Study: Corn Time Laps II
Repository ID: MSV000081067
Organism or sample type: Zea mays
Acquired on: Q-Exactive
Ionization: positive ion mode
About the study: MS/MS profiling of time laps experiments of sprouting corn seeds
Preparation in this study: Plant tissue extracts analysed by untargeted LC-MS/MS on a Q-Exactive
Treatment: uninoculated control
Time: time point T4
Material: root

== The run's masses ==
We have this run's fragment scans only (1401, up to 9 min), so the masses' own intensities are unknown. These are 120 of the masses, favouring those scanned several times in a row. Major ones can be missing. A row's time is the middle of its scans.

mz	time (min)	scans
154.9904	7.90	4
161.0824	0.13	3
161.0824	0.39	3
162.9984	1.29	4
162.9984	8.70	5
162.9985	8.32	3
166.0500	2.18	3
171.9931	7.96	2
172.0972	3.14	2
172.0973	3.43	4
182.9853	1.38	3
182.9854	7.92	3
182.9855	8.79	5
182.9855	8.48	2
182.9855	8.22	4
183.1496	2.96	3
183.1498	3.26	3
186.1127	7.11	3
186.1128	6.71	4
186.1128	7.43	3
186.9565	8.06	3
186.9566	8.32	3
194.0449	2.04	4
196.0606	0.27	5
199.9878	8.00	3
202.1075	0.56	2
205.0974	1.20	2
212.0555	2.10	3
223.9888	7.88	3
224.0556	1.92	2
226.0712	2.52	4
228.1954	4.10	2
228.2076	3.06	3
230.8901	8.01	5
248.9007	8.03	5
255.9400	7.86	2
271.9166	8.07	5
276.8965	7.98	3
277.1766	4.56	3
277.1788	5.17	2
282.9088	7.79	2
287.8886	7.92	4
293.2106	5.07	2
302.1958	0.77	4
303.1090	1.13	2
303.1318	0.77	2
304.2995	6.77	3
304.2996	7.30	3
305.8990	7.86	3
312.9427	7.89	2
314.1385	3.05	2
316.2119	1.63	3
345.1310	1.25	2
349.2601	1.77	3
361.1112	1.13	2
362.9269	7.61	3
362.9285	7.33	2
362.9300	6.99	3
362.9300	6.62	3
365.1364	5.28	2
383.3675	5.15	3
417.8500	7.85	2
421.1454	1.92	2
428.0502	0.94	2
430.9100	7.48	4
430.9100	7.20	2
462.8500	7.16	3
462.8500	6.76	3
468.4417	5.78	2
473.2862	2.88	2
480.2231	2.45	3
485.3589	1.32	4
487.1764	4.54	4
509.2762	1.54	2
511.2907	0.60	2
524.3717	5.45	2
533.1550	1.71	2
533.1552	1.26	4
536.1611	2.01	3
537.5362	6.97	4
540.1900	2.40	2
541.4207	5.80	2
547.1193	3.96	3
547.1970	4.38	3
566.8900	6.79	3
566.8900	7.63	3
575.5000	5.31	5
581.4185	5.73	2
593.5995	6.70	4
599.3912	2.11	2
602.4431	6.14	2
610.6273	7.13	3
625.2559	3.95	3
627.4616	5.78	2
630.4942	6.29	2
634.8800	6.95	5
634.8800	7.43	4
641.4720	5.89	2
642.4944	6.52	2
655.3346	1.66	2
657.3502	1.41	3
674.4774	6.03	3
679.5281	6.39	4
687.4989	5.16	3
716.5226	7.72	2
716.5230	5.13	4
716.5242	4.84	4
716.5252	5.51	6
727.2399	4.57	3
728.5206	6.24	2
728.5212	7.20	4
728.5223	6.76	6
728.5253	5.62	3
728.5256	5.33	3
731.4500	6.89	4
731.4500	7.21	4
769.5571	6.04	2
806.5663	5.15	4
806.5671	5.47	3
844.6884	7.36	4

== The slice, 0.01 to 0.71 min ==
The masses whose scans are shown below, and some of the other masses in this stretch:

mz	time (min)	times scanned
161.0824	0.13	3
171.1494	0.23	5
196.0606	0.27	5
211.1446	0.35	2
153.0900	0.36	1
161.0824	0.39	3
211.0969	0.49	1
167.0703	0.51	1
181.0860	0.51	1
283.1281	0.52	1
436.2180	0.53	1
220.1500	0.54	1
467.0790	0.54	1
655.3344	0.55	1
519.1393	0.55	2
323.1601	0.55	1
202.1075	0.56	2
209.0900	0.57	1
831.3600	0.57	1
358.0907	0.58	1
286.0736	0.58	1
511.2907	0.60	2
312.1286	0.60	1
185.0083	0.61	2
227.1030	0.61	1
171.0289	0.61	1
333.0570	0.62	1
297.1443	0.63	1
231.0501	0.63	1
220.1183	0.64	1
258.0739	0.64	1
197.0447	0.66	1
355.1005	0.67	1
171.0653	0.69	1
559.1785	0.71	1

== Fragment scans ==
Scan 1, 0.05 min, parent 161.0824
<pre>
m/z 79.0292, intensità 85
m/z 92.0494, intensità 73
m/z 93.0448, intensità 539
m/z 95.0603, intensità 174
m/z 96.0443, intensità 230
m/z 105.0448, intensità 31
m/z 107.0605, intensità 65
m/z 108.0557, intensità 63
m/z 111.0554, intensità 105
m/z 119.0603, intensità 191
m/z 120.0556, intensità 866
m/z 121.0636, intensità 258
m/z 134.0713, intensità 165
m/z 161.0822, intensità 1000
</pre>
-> Ion formula C8H9N4+; adduct and structure open. Confidence 1.00.
Annotated peaks: 79.0292 C4H3N2+ (loss of C4H6N2); 92.0494 C6H6N+ (loss of C2H3N3); 93.0448 C5H5N2+ (loss of C3H4N2); 95.0603 C5H7N2+ (loss of C3H2N2); 107.0605 C6H7N2+ (loss of C2H2N2); 108.0557 C5H6N3+ (loss of C3H3N); 119.0603 C7H7N2+ (loss of CH2N2); 120.0556 C6H6N3+ (loss of C2H3N); 121.0636 C6H7N3+•; 134.0713 C7H8N3+ (loss of HCN); 161.0822 precursor

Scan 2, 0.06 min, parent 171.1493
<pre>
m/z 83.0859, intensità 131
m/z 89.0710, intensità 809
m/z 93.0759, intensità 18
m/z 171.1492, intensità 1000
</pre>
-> Likely formula C9H18N2O ([M+H]+, ion C9H19N2O+). Confidence 0.93.
Annotated peaks: 83.0859 C6H11+ (loss of C3H8N2O); 89.0710 C3H9N2O+ (loss of C6H10); 171.1492 precursor

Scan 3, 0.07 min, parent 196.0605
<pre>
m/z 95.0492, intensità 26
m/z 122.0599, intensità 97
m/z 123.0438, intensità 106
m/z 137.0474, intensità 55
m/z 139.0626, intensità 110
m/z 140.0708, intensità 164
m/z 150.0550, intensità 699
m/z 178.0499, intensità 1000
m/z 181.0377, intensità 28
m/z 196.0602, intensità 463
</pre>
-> Likely formula C9H9NO4 ([M+H]+, ion C9H10NO4+). Confidence 0.95.
Annotated peaks: 122.0599 C7H8NO+ (loss of C2H2O3); 123.0438 C7H7O2+ (loss of C2H3NO2); 139.0626 C7H9NO2+•; 140.0708 C7H10NO2+ (loss of C2O2); 150.0550 C8H8NO2+ (loss of CH2O2); 178.0499 C9H8NO3+ (loss of H2O); 196.0602 precursor
Structure candidates for C9H9NO4 [M+H]+, most likely first: 2-Hydroxy-7-methoxy-2H-1,4-benzoxazin-3(4H)-one, COc1ccc2c(c1)OC(O)C(=O)N2 0.55; other 0.45

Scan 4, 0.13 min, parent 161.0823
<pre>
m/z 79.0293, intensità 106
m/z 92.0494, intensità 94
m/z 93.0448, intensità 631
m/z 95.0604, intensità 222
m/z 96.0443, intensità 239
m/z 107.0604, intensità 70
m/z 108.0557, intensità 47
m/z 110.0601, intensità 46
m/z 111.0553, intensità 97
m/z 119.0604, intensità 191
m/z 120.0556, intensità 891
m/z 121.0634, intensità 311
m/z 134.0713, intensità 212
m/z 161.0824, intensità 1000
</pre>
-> Ion formula C8H9N4+; adduct and structure open. Confidence 1.00.
Annotated peaks: 79.0293 C4H3N2+ (loss of C4H6N2); 92.0494 C6H6N+ (loss of C2H3N3); 93.0448 C5H5N2+ (loss of C3H4N2); 95.0604 C5H7N2+ (loss of C3H2N2); 107.0604 C6H7N2+ (loss of C2H2N2); 108.0557 C5H6N3+ (loss of C3H3N); 119.0604 C7H7N2+ (loss of CH2N2); 120.0556 C6H6N3+ (loss of C2H3N); 121.0634 C6H7N3+•; 134.0713 C7H8N3+ (loss of HCN); 161.0824 precursor

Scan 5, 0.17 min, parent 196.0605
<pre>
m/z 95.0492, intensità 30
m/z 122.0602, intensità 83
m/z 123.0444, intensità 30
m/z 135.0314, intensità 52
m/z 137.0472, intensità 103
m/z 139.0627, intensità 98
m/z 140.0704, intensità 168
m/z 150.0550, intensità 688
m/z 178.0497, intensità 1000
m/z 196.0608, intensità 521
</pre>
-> Likely formula C9H9NO4 ([M+H]+, ion C9H10NO4+). Confidence 0.96.
Annotated peaks: 122.0602 C7H8NO+ (loss of C2H2O3); 137.0472 C7H7NO2+•; 140.0704 C7H10NO2+ (loss of C2O2); 150.0550 C8H8NO2+ (loss of CH2O2); 178.0497 C9H8NO3+ (loss of H2O); 196.0608 precursor
Structure candidates for C9H9NO4 [M+H]+, most likely first: 2-Hydroxy-7-methoxy-2H-1,4-benzoxazin-3(4H)-one, COc1ccc2c(c1)OC(O)C(=O)N2 0.55; other 0.45

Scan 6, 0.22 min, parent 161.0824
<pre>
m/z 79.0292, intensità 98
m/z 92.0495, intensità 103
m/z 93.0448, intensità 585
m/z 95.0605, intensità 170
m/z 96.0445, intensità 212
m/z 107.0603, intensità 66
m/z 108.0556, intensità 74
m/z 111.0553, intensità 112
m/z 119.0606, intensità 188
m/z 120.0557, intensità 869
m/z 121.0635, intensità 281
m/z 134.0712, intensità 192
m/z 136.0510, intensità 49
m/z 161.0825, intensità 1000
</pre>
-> Ion formula C8H9N4+; adduct and structure open. Confidence 1.00.
Annotated peaks: 79.0292 C4H3N2+ (loss of C4H6N2); 92.0495 C6H6N+ (loss of C2H3N3); 93.0448 C5H5N2+ (loss of C3H4N2); 95.0605 C5H7N2+ (loss of C3H2N2); 107.0603 C6H7N2+ (loss of C2H2N2); 108.0556 C5H6N3+ (loss of C3H3N); 119.0606 C7H7N2+ (loss of CH2N2); 120.0557 C6H6N3+ (loss of C2H3N); 121.0635 C6H7N3+•; 134.0712 C7H8N3+ (loss of HCN); 161.0825 precursor

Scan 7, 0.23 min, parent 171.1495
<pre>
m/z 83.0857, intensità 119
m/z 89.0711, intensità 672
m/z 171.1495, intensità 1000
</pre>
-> Likely formula C9H18N2O ([M+H]+, ion C9H19N2O+). Confidence 0.93.
Annotated peaks: 83.0857 C6H11+ (loss of C3H8N2O); 89.0711 C3H9N2O+ (loss of C6H10); 171.1495 precursor
Structure candidates for C9H18N2O [M+H]+, most likely first: 2-amino-N-cyclohexylpropanamide, CC(N)C(=O)NC1CCCCC1 0.04; 2-(methylamino)-N-(1-methylcyclopentyl)acetamide, CNCC(=O)NC1(C)CCCC1 0.04; 1-Cyclohexyl-3-ethylurea, CCNC(=O)NC1CCCCC1 0.04; other 0.88

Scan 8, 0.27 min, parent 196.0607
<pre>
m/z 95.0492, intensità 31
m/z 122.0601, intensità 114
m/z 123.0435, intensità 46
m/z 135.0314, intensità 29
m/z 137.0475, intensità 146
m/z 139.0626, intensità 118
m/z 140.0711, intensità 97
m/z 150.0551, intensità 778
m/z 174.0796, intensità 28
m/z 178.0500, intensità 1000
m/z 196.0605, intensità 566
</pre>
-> Likely formula C9H9NO4 ([M+H]+, ion C9H10NO4+). Confidence 0.95.
Annotated peaks: 122.0601 C7H8NO+ (loss of C2H2O3); 123.0435 C7H7O2+ (loss of C2H3NO2); 137.0475 C7H7NO2+•; 139.0626 C7H9NO2+•; 140.0711 C7H10NO2+ (loss of C2O2); 150.0551 C8H8NO2+ (loss of CH2O2); 178.0500 C9H8NO3+ (loss of H2O); 196.0605 precursor
Structure candidates for C9H9NO4 [M+H]+, most likely first: 2-Hydroxy-7-methoxy-2H-1,4-benzoxazin-3(4H)-one, COc1ccc2c(c1)OC(O)C(=O)N2 0.55; other 0.45

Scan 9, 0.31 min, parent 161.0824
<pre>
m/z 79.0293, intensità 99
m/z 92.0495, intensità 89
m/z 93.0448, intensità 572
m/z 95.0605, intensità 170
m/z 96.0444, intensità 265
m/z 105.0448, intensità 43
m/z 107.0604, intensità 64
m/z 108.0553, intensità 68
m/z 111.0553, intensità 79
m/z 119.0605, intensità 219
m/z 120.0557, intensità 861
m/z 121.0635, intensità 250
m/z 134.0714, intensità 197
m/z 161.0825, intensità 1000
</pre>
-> Ion formula C8H9N4+; adduct and structure open. Confidence 1.00.
Annotated peaks: 79.0293 C4H3N2+ (loss of C4H6N2); 92.0495 C6H6N+ (loss of C2H3N3); 93.0448 C5H5N2+ (loss of C3H4N2); 95.0605 C5H7N2+ (loss of C3H2N2); 105.0448 C6H5N2+ (loss of C2H4N2); 107.0604 C6H7N2+ (loss of C2H2N2); 108.0553 C5H6N3+ (loss of C3H3N); 119.0605 C7H7N2+ (loss of CH2N2); 120.0557 C6H6N3+ (loss of C2H3N); 121.0635 C6H7N3+•; 134.0714 C7H8N3+ (loss of HCN); 161.0825 precursor

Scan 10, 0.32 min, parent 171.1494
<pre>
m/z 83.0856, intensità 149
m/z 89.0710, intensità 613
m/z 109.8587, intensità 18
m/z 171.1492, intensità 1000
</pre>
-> Likely formula C9H18N2O ([M+H]+, ion C9H19N2O+). Confidence 0.94.
Annotated peaks: 83.0856 C6H11+ (loss of C3H8N2O); 89.0710 C3H9N2O+ (loss of C6H10); 171.1492 precursor

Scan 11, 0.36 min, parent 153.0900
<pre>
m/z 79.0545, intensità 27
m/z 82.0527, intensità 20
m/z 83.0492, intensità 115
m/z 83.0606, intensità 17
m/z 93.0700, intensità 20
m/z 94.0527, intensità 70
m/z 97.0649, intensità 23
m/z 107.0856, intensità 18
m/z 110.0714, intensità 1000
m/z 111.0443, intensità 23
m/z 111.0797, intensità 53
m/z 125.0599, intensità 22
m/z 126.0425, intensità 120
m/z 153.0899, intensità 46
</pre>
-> Likely formula C9H12O2 ([M+H]+, ion C9H13O2+).

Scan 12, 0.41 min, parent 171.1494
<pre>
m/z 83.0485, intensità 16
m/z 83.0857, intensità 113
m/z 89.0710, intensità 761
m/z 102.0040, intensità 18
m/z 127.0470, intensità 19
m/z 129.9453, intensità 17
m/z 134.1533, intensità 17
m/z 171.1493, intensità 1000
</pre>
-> Likely formula C9H18N2O ([M+H]+, ion C9H19N2O+). Confidence 0.96.
Annotated peaks: 83.0857 C6H11+ (loss of C3H8N2O); 89.0710 C3H9N2O+ (loss of C6H10); 171.1493 precursor

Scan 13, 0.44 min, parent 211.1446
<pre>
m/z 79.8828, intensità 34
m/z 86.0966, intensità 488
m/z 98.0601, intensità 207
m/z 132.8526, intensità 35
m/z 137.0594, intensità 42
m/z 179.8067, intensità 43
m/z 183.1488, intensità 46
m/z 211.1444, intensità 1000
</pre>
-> [M+H]+ of C11H18N2O2; a weak lead is Cyclo(proline-leucine), CC(C)CC1NC(=O)C2CCCN2C1=O or something close to it. Confidence 0.51. Likely class: Carboxylic acids and derivatives.
Annotated peaks: 86.0966 C5H12N+ (loss of C6H7NO2); 98.0601 C5H8NO+ (loss of C6H11NO); 137.0594 C8H9O2+ (loss of C3H10N2); 183.1488 C10H19N2O+ (loss of CO); 211.1444 precursor
Structure candidates for C11H18N2O2 [M+H]+, most likely first: Cyclo(proline-leucine), CC(C)CC1NC(=O)C2CCCN2C1=O 0.42; other 0.58

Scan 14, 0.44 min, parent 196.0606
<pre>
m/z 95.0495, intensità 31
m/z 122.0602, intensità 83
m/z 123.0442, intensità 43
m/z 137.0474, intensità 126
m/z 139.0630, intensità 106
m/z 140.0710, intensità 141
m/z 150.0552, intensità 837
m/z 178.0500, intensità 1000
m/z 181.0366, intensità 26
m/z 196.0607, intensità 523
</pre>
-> Likely formula C9H9NO4 ([M+H]+, ion C9H10NO4+). Confidence 0.95.
Annotated peaks: 122.0602 C7H8NO+ (loss of C2H2O3); 123.0442 C7H7O2+ (loss of C2H3NO2); 137.0474 C7H7NO2+•; 139.0630 C7H9NO2+•; 140.0710 C7H10NO2+ (loss of C2O2); 150.0552 C8H8NO2+ (loss of CH2O2); 178.0500 C9H8NO3+ (loss of H2O); 196.0607 precursor
Structure candidates for C9H9NO4 [M+H]+, most likely first: 2-Hydroxy-7-methoxy-2H-1,4-benzoxazin-3(4H)-one, COc1ccc2c(c1)OC(O)C(=O)N2 0.55; other 0.45

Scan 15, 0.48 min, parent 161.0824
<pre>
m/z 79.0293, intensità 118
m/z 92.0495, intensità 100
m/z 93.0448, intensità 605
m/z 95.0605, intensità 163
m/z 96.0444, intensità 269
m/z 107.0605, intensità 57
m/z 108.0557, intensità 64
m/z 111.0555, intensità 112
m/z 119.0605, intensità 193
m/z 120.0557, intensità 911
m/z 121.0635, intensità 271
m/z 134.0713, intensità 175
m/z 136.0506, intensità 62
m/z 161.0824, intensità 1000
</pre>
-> Ion formula C8H9N4+; adduct and structure open. Confidence 1.00.
Annotated peaks: 79.0293 C4H3N2+ (loss of C4H6N2); 92.0495 C6H6N+ (loss of C2H3N3); 93.0448 C5H5N2+ (loss of C3H4N2); 95.0605 C5H7N2+ (loss of C3H2N2); 107.0605 C6H7N2+ (loss of C2H2N2); 108.0557 C5H6N3+ (loss of C3H3N); 119.0605 C7H7N2+ (loss of CH2N2); 120.0557 C6H6N3+ (loss of C2H3N); 121.0635 C6H7N3+•; 134.0713 C7H8N3+ (loss of HCN); 161.0824 precursor

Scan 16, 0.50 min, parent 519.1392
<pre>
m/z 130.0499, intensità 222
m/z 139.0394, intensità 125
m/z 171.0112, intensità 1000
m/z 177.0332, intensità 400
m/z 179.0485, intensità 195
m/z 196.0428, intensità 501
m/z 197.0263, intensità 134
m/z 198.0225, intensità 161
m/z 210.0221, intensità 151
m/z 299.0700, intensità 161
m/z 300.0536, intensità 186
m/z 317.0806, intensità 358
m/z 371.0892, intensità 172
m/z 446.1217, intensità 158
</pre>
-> Likely formula C19H26N4O11S ([M+H]+, ion C19H27N4O11S+). Confidence 0.81.
Annotated peaks: 130.0499 C5H8NO3+; 139.0394 C7H7O3+; 171.0112 C7H7O3S+; 196.0428 C9H10NO2S+; 197.0263 C9H9O3S+; 198.0225 C8H8NO3S+; 210.0221 C9H8NO3S+; 299.0700 C12H15N2O5S+; 300.0536 C12H14NO6S+; 317.0806 C12H17N2O6S+; 446.1217 C17H24N3O9S+ (loss of C2H3NO2)

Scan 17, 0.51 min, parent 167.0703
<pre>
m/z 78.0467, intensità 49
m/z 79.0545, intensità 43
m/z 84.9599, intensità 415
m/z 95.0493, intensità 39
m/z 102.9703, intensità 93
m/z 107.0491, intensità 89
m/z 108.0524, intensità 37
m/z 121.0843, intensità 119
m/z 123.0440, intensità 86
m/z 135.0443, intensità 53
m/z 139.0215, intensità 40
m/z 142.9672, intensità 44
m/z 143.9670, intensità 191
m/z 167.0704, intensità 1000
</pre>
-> Likely formula C9H10O3 ([M+H]+, ion C9H11O3+).

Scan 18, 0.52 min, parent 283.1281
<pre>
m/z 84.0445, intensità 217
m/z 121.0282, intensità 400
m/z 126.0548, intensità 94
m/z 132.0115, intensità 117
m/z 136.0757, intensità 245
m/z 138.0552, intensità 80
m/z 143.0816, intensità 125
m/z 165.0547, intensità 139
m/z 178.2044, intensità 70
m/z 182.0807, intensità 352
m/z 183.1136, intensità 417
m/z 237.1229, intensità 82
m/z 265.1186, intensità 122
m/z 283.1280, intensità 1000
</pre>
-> Likely formula C13H18N2O5 ([M+H]+, ion C13H19N2O5+). Confidence 0.89.
Annotated peaks: 84.0445 C4H6NO+ (loss of C9H13NO4); 121.0282 C7H5O2+ (loss of C6H14N2O3); 126.0548 C6H8NO2+ (loss of C7H11NO3); 136.0757 C8H10NO+ (loss of C5H9NO4); 138.0552 C7H8NO2+ (loss of C6H11NO3); 143.0816 C6H11N2O2+ (loss of C7H8O3); 165.0547 C9H9O3+ (loss of C4H10N2O2); 182.0807 C9H12NO3+ (loss of C4H7NO2); 183.1136 C9H15N2O2+ (loss of C4H4O3); 237.1229 C12H17N2O3+ (loss of CH2O2); 265.1186 C13H17N2O4+ (loss of H2O); 283.1280 precursor
Structure candidates for C13H18N2O5 [M+H]+, most likely first: Thr-Tyr, CC(O)C(N)C(=O)NC(Cc1ccc(O)cc1)C(=O)O 0.16; NC(CCO)C(=O)NC(Cc1ccc(O)cc1)C(=O)O (in silico) 0.09; other 0.75

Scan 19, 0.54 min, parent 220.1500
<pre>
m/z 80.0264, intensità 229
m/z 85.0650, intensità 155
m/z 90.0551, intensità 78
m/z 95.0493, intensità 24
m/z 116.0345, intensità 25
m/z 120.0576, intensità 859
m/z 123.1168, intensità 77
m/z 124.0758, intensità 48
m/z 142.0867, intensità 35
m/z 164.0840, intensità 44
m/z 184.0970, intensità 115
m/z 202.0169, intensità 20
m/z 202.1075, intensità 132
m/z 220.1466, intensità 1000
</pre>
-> Unassigned.

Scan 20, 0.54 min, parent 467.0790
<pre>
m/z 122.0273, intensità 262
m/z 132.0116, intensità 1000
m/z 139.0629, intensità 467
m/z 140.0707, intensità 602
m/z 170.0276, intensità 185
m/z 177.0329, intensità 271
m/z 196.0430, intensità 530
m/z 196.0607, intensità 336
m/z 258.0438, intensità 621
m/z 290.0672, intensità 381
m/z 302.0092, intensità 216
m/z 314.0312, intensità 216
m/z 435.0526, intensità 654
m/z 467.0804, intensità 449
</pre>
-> Precursor loses CH4O to 435.0526. Candidate ion formulas, none certain: C16H23N2O10S2+ 0.41.

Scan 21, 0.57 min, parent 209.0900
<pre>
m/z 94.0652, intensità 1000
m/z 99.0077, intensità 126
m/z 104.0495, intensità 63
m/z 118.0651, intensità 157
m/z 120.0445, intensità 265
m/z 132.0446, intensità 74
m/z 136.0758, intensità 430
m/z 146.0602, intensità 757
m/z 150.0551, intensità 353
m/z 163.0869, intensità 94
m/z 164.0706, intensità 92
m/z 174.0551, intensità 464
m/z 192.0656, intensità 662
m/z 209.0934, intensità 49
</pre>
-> By mass alone: 99.0077 C4H3O3+, 94.0652 C6H8N+.

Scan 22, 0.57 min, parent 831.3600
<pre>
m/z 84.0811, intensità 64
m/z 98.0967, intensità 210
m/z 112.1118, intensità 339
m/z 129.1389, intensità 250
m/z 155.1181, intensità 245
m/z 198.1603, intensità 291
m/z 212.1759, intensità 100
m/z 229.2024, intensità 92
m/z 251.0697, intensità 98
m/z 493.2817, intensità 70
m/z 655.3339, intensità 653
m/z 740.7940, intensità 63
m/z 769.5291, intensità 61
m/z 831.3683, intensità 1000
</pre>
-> By mass alone: 129.1389 C7H17N2+, 112.1118 C7H14N+, 98.0967 C6H12N+, 84.0811 C5H10N+.

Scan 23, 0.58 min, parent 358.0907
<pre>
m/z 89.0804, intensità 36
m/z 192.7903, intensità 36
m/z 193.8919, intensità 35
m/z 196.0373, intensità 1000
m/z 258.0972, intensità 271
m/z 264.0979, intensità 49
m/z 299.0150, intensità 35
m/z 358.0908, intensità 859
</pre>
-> Precursor loses C6H10O5 to 196.0373. Candidate ion formulas, none certain: C11H21NO10P+ 0.33; C16H17NNaO7+ 0.16.

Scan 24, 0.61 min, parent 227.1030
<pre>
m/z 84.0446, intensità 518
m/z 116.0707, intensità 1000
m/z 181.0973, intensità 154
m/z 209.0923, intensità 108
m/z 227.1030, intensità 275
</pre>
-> [M+H]+ of C10H14N2O4; a weak lead is PyroGlu-Pro, O=C1CCC(C(=O)N2CCCC2C(=O)O)N1 or something close to it. Confidence 0.53.
Annotated peaks: 84.0446 C4H6NO+ (loss of C6H9NO3); 116.0707 C5H10NO2+ (loss of C5H5NO2); 181.0973 C9H13N2O2+ (loss of CH2O2); 209.0923 C10H13N2O3+ (loss of H2O); 227.1030 precursor

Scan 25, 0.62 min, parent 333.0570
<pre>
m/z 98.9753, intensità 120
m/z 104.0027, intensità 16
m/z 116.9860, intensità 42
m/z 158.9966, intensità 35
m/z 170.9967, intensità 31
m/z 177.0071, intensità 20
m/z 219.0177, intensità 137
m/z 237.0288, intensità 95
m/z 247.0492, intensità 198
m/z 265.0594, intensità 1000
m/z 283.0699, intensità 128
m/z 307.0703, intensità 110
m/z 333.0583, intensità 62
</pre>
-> Best ion formula, uncertain: C11H18KO9+. Another ion of the same compound would help confirm this. Some main peaks are unassigned, so the spectrum may be mixed.

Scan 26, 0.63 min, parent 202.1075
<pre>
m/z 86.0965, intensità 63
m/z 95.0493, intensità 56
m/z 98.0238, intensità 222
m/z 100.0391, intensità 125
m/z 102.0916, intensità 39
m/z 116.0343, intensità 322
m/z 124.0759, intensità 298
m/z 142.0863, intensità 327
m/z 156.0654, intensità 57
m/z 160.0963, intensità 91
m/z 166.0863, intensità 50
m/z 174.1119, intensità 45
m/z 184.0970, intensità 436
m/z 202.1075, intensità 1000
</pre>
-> Ion formula C9H16NO4+; adduct and structure open. Confidence 1.00.
Annotated peaks: 86.0965 C5H12N+ (loss of C4H4O4); 95.0493 C6H7O+ (loss of C3H9NO3); 98.0238 C4H4NO2+ (loss of C5H12O2); 100.0391 C4H6NO2+ (loss of C5H10O2); 102.0916 C5H12NO+ (loss of C4H4O3); 116.0343 C4H6NO3+ (loss of C5H10O); 124.0759 C7H10NO+ (loss of C2H6O3); 142.0863 C7H12NO2+ (loss of C2H4O2); 156.0654 C7H10NO3+ (loss of C2H6O); 160.0963 C7H14NO3+ (loss of C2H2O); 166.0863 C9H12NO2+ (loss of 2 H2O); 174.1119 C8H16NO3+ (loss of CO); 184.0970 C9H14NO3+ (loss of H2O); 202.1075 precursor

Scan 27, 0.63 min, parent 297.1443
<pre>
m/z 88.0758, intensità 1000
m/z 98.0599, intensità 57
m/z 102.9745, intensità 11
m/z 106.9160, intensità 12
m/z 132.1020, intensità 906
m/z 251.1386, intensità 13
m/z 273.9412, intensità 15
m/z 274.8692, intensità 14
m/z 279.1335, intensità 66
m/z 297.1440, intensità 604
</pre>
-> Likely formula C14H20N2O5 ([M+H]+, ion C14H21N2O5+). A better scan would help confirm this. Confidence 0.77.
Annotated peaks: 88.0758 C4H10NO+; 98.0599 C5H8NO+ (loss of C9H13NO4); 132.1020 C6H14NO2+ (loss of C8H7NO3); 279.1335 C14H19N2O4+ (loss of H2O); 297.1440 precursor
Structure candidates for C14H20N2O5 [M+H]+, most likely first: COCCN(CCO)CC(=O)Nc1ccc2c(c1)OCO2 0.10; CC(NC(=O)c1ccco1)C(=O)N1CC(CO)OCC1C 0.03; other 0.87

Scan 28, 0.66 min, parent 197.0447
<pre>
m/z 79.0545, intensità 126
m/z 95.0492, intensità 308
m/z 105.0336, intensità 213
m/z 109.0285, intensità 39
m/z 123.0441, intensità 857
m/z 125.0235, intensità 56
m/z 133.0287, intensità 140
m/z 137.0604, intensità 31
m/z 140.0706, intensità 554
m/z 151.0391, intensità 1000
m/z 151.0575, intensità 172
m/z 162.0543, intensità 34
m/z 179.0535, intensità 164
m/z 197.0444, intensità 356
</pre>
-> Likely formula C9H8O5 ([M+H]+, ion C9H9O5+). Confidence 0.73.
Annotated peaks: 79.0545 C6H7+ (loss of C3H2O5); 95.0492 C6H7O+ (loss of C3H2O4); 105.0336 C7H5O+ (loss of C2H4O4); 123.0441 C7H7O2+ (loss of C2H2O3); 125.0235 C6H5O3+ (loss of C3H4O2); 133.0287 C8H5O2+ (loss of CH2O2 + H2O); 151.0391 C8H7O3+ (loss of CH2O2); 197.0444 precursor

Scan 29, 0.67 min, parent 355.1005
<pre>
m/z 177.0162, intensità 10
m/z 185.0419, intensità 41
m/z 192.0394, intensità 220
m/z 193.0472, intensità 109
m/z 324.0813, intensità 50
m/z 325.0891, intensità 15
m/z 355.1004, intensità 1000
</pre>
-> [M+Na]+ of C14H20O9; a weak lead is Leonuriside A, COc1cc(O)cc(OC)c1OC1OC(CO)C(O)C(O)C1O or something close to it. Confidence 0.52. Likely class: Organooxygen compounds.
Annotated peaks: 177.0162 C7H6NaO4+ (loss of C7H14O5); 185.0419 C6H10NaO5+ (loss of C8H10O4); 192.0394 C8H9NaO4+•; 193.0472 C8H10NaO4+ (loss of C6H10O5); 324.0813 C13H17NaO8+•; 325.0891 C13H18NaO8+ (loss of CH2O); 355.1004 precursor
Structure candidates for C14H20O9 [M+Na]+, most likely first: Leonuriside A, COc1cc(O)cc(OC)c1OC1OC(CO)C(O)C(O)C1O 0.32; Koaburaside, COc1cc(OC2OC(CO)C(O)C(O)C2O)cc(OC)c1O 0.16; other 0.52

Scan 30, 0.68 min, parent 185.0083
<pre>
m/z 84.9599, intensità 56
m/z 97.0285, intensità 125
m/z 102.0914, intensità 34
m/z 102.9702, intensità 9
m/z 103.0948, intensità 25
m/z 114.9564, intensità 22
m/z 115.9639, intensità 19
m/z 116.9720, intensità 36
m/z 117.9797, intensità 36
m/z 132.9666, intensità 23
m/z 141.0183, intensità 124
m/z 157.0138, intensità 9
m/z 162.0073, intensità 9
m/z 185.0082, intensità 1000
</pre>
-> [M+H]+ of C7H4O6, probably Chelidonic acid, O=C(O)c1cc(=O)cc(C(=O)O)o1.

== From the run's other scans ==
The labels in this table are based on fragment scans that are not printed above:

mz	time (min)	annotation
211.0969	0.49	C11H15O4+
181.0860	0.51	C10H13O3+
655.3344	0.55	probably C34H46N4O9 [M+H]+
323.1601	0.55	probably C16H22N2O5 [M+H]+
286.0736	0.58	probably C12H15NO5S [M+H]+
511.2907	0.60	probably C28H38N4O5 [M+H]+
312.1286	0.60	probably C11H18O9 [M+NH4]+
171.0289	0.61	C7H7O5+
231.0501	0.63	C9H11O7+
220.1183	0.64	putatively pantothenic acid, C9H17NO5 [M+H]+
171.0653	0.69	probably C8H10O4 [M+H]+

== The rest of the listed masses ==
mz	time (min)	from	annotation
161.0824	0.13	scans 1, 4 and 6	C8H9N4+
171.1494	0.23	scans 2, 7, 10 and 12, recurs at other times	probably C9H18N2O [M+H]+ (perhaps background, or a peak's tail)
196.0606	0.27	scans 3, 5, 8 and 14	probably C9H9NO4 [M+H]+
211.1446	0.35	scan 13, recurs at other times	tentatively Cyclo(proline-leucine) or an isomer, C11H18N2O2 [M+H]+ (perhaps background, or a peak's tail)
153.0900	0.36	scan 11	probably C9H12O2 [M+H]+
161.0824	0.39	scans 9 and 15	C8H9N4+
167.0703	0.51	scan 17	probably C9H10O3 [M+H]+
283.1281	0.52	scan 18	probably C13H18N2O5 [M+H]+
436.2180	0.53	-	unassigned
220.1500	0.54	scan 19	unassigned
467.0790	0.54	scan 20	unassigned
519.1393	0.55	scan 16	probably C19H26N4O11S [M+H]+
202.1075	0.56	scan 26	C9H16NO4+
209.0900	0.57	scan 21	unassigned
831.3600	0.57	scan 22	unassigned
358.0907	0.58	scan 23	unassigned
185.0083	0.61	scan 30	likely Chelidonic acid, C7H4O6 [M+H]+
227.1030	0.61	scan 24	tentatively PyroGlu-Pro or an isomer, C10H14N2O4 [M+H]+
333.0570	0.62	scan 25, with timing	probably [M+K]+ of the molecule that gives 312.1286 (C11H18O9)
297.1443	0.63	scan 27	probably C14H20N2O5 [M+H]+
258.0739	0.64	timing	probably [M+K]+ of the molecule that gives 220.1183 (putatively pantothenic acid)
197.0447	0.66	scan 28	probably C9H8O5 [M+H]+
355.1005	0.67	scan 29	tentatively Leonuriside A or an isomer, C14H20O9 [M+Na]+
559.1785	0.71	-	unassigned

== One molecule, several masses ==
- At 0.60 min, 2 masses probably come from one molecule, C11H18O9: 312.1286 [M+NH4]+ and 333.0570 [M+K]+.
- At 0.64 min, 2 masses probably come from one molecule, putatively pantothenic acid (C9H17NO5): 220.1183 [M+H]+ and 258.0739 [M+K]+.